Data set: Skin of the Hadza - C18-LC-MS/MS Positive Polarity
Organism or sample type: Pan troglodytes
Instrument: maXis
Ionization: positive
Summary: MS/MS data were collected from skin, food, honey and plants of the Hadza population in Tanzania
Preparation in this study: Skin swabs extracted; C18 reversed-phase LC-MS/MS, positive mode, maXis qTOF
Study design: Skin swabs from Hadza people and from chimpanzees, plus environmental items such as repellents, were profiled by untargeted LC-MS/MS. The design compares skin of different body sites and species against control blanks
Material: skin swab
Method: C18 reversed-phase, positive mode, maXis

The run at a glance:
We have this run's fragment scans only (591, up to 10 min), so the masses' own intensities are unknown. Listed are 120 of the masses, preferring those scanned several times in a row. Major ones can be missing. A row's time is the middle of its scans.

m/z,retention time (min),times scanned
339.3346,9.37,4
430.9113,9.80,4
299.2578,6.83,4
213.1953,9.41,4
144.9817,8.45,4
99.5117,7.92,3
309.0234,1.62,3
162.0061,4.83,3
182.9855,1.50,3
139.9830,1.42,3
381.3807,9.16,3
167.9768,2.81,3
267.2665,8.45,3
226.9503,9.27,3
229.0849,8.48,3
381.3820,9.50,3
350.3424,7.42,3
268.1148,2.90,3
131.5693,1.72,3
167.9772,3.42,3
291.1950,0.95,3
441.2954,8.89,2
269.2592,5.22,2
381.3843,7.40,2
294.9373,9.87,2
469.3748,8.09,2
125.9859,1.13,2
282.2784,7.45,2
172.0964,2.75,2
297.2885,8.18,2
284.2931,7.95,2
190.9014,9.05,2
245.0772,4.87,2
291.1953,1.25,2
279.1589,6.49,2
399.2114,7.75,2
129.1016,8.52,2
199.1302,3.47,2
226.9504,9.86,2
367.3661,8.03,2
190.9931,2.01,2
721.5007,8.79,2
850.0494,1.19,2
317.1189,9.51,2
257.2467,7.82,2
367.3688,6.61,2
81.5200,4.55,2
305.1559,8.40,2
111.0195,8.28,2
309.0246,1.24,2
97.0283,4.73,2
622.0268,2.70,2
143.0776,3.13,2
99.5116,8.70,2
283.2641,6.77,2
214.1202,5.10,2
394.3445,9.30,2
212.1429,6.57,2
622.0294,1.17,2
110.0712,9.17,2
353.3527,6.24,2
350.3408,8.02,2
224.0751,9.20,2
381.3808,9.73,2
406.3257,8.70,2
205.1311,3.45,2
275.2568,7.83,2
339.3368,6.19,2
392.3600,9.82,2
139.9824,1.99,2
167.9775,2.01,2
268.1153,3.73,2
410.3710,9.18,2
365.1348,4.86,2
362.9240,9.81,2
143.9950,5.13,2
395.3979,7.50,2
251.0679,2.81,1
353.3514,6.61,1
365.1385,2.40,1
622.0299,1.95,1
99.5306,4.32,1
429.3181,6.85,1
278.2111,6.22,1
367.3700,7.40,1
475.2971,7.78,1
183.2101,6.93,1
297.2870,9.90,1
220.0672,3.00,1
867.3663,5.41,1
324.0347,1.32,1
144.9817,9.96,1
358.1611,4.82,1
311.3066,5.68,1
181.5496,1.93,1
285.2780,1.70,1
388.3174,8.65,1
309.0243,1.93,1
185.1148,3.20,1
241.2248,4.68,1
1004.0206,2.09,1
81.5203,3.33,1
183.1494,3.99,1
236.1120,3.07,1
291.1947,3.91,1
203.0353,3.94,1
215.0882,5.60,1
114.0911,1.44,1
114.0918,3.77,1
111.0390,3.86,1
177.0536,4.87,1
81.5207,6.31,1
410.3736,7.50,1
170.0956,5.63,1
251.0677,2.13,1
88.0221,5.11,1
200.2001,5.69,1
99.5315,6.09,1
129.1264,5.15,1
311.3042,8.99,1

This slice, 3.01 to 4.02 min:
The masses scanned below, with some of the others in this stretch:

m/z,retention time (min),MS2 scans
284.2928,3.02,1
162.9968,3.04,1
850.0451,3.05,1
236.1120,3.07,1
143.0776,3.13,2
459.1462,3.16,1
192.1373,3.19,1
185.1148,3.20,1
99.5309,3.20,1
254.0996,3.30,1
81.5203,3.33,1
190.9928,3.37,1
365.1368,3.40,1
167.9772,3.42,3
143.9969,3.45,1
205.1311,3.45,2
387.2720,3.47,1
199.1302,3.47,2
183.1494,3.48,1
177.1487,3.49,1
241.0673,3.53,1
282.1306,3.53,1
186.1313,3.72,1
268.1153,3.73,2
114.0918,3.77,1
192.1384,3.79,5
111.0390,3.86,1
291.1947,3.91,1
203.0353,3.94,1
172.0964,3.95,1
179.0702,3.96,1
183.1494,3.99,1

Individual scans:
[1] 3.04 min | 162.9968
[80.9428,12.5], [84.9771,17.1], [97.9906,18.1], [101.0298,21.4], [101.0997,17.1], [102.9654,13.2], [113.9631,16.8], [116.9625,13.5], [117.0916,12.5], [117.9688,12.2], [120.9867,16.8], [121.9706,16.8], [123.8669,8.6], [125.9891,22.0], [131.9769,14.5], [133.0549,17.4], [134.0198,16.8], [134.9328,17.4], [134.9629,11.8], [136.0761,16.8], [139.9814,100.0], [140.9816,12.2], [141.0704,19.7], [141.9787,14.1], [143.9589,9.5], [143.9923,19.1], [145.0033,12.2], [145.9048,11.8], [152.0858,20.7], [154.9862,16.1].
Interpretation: Neutral losses: C2H2O to 120.9867.

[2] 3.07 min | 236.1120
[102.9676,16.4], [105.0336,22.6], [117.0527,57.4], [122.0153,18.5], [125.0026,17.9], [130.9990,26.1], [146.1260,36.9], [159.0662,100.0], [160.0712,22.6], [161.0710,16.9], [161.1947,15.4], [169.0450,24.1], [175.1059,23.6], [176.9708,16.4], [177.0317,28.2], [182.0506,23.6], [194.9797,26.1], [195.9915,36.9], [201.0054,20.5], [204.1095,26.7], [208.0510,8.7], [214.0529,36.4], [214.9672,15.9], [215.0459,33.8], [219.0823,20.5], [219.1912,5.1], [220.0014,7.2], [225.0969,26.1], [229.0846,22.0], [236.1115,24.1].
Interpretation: Best ion formula, uncertain: C9H18NO6+. A better scan would help confirm this. Some main peaks are unassigned, so the spectrum may be mixed.

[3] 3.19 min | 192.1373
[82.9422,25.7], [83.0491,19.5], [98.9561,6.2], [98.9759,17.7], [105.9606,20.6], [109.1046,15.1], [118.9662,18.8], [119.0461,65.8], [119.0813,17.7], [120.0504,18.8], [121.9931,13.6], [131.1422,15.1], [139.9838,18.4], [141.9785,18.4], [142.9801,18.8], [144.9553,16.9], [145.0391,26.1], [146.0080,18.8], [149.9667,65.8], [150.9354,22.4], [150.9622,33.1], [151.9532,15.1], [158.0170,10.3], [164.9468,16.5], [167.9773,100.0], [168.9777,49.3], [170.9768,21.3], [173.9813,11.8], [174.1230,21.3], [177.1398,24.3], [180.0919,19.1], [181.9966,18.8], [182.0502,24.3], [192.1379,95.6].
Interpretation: Best ion formula, uncertain: C12H18NO+. A better scan would help confirm this. Some main peaks are unassigned, so the spectrum may be mixed.

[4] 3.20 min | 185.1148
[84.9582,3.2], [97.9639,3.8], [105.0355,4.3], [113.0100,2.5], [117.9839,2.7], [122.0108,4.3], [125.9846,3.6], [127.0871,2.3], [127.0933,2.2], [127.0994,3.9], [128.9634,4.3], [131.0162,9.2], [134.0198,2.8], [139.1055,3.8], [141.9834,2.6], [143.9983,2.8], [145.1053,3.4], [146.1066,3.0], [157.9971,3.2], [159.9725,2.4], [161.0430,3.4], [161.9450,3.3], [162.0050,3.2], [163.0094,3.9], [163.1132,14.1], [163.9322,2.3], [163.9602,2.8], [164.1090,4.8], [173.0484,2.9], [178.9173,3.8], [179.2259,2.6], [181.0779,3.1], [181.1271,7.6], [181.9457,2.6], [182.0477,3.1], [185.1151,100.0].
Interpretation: Best ion formula, uncertain: C8H18NaO3+. Another ion of the same compound would help confirm this.

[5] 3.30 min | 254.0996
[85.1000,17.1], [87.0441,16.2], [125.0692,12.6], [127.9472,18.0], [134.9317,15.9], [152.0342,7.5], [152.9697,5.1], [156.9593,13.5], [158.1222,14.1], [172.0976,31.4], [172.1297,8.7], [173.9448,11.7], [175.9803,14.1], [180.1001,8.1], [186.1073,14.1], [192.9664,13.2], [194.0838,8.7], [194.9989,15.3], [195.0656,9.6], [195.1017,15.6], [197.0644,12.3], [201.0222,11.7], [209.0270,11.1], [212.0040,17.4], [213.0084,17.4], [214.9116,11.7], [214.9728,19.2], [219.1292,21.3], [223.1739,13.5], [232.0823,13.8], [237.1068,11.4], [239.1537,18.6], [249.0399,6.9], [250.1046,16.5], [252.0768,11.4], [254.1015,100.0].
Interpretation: Best ion formula, uncertain: C10H17NNaO5+. Another ion of the same compound would help confirm this. Some main peaks are unassigned, so the spectrum may be mixed.

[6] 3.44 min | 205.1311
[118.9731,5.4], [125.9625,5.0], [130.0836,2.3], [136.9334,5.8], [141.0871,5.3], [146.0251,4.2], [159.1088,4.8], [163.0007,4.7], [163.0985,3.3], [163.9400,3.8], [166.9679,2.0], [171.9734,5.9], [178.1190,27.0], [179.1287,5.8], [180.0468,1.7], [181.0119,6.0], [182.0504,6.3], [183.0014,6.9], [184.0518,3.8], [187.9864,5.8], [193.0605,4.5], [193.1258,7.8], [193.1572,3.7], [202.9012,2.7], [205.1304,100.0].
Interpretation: Composition C10H18N2NaO+; not identified further. Another ion of the same compound would help confirm this.

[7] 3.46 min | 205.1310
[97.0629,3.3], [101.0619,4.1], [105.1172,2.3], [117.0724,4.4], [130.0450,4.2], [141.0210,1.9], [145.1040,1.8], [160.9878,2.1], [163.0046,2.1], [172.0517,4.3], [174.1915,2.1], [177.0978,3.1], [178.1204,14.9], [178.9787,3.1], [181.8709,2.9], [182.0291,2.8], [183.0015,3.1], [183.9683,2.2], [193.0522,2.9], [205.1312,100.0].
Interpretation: Composition C10H18N2NaO+; not identified further. Another ion of the same compound would help confirm this.

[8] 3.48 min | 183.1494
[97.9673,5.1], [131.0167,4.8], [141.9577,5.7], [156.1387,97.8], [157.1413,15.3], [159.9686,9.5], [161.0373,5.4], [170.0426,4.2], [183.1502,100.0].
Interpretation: C10H19N2O+; most likely C10H18N2O as [M+H]+. No structure assigned. A better scan would help confirm this. Estimated probability 0.88.
Peaks:
  m/z 156.1387 C9H18NO+
  m/z 183.1502 precursor

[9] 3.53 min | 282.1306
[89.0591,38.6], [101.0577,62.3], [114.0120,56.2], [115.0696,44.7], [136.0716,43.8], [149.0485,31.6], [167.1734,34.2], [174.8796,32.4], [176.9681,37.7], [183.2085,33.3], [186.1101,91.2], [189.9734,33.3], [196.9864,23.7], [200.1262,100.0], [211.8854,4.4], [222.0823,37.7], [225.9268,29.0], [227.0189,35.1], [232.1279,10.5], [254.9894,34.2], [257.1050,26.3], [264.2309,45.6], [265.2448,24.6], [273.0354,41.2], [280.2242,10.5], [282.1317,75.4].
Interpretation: Neutral losses: C6H10O4 to 136.0716. Low-mass fragments fit 89.0591 C4H9O2+.

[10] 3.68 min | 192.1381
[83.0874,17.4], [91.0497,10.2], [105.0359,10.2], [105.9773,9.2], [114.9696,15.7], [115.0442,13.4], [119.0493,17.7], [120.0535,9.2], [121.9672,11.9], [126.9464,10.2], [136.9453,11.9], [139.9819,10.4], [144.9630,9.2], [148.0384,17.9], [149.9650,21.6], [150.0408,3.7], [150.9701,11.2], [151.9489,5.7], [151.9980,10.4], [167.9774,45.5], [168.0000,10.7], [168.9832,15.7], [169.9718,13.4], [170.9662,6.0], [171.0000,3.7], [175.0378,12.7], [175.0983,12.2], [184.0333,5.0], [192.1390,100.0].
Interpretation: Best ion formula, uncertain: C12H18NO+. A better scan would help confirm this. Some main peaks are unassigned, so the spectrum may be mixed.

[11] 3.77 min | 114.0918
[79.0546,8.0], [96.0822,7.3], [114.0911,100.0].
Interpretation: C6H12NO+; most likely C6H11NO as [M+H]+. No structure assigned. Estimated probability 0.77.
Possible structures for C6H11NO [M+H]+ (probability):
  Cyclohexanone oxime, ON=C1CCCCC1 (18%)
  8-oxa-3-azabicyclo[3.2.1]octane, C1CC2CNCC1O2 (5%)
  none of these (77%)
Peaks:
  m/z 79.0546 C6H7+
  m/z 96.0822 C6H10N+
  m/z 114.0911 precursor

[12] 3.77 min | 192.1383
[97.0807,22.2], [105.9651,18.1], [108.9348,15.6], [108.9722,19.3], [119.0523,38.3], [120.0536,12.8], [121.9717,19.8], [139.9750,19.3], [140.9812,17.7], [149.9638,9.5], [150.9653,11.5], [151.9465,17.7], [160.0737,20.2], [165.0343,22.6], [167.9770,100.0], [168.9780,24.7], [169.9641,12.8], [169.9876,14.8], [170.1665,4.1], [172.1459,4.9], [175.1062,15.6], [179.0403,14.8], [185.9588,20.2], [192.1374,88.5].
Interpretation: Best ion formula, uncertain: C12H18NO+. A better scan would help confirm this. Some main peaks are unassigned, so the spectrum may be mixed.

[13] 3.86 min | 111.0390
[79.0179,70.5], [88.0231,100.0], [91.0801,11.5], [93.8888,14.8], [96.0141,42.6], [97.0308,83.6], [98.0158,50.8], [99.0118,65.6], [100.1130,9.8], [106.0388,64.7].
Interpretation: No confident match or formula.

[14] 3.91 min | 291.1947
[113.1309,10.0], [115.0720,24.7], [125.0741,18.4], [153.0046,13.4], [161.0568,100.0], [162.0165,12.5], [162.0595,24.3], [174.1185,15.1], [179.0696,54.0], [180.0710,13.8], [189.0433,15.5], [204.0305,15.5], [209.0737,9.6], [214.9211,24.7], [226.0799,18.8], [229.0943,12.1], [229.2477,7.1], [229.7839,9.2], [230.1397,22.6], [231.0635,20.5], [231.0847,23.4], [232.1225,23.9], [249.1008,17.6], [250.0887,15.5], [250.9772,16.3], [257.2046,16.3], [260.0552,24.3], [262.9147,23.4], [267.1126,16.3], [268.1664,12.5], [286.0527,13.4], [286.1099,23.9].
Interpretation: Best ion formula, uncertain: C18H27O3+. Some main peaks are unassigned, so the spectrum may be mixed.

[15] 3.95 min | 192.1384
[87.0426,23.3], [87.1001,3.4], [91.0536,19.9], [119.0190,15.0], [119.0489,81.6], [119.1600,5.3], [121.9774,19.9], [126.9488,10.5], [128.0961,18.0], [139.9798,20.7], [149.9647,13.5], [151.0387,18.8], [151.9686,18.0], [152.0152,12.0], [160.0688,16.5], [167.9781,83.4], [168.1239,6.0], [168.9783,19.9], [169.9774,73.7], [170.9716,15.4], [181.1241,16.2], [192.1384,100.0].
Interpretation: Best ion formula, uncertain: C12H18NO+. Some main peaks are unassigned, so the spectrum may be mixed.

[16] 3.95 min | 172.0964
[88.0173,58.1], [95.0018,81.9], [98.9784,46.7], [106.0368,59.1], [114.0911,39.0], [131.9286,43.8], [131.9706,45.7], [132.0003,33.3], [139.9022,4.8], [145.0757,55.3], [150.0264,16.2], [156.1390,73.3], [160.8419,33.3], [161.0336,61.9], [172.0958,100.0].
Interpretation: Best ion formula, uncertain: C8H14NO3+. A better scan would help confirm this. Some main peaks are unassigned, so the spectrum may be mixed.

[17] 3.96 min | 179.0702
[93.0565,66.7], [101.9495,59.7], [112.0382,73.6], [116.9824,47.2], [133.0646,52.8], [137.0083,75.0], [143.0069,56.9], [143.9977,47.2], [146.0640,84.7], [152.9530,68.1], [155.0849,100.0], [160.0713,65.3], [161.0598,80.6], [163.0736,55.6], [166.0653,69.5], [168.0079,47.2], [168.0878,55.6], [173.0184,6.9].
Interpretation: Neutral losses: H2O to 161.0598, CH2O2 to 133.0646.

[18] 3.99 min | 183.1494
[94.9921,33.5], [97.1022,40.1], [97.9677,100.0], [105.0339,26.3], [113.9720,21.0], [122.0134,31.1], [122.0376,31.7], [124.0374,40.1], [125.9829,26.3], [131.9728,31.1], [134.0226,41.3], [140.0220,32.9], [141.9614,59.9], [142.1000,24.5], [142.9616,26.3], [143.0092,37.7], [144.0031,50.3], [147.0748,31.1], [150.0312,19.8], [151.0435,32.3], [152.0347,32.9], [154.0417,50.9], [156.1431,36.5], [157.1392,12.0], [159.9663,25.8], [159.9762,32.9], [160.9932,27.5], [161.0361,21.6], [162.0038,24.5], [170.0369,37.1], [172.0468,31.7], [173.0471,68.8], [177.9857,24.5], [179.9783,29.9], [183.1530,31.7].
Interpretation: Best ion formula, uncertain: C10H19N2O+. This spectrum alone may not be enough to confirm it. Some main peaks are unassigned, so the spectrum may be mixed.

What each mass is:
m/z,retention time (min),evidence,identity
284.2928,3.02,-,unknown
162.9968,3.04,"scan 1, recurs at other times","unknown (perhaps background, or a peak's tail)"
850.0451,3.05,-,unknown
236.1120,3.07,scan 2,tentatively C9H18NO6+ (the spectrum may be mixed)
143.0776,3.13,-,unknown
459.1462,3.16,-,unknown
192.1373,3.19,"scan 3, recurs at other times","tentatively C12H18NO+ (the spectrum may be mixed) (perhaps background, or a peak's tail)"
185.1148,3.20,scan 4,tentatively C8H18NaO3+
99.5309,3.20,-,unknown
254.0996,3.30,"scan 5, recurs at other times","tentatively C10H17NNaO5+ (the spectrum may be mixed) (perhaps background, or a peak's tail)"
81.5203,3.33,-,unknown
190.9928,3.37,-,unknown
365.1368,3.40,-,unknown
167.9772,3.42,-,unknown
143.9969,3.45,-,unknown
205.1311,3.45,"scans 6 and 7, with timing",probably [M+Na]+ of the molecule that gives 183.1494 (C10H18N2O)
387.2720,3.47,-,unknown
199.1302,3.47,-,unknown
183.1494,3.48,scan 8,probably C10H18N2O [M+H]+
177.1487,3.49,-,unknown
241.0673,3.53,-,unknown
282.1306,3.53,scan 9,unknown
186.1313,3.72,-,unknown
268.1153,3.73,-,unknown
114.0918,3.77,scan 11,probably C6H11NO [M+H]+
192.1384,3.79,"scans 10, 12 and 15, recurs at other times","tentatively C12H18NO+ (the spectrum may be mixed) (perhaps background, or a peak's tail)"
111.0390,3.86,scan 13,unknown
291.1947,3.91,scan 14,tentatively C18H27O3+ (the spectrum may be mixed)
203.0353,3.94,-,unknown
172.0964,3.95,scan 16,tentatively C8H14NO3+ (the spectrum may be mixed)
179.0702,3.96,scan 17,unknown
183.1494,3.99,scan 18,tentatively C10H19N2O+ (the spectrum may be mixed)

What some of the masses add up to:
- At 3.48 min, 2 masses probably come from one molecule, C10H18N2O: 183.1494 [M+H]+ and 205.1311 [M+Na]+.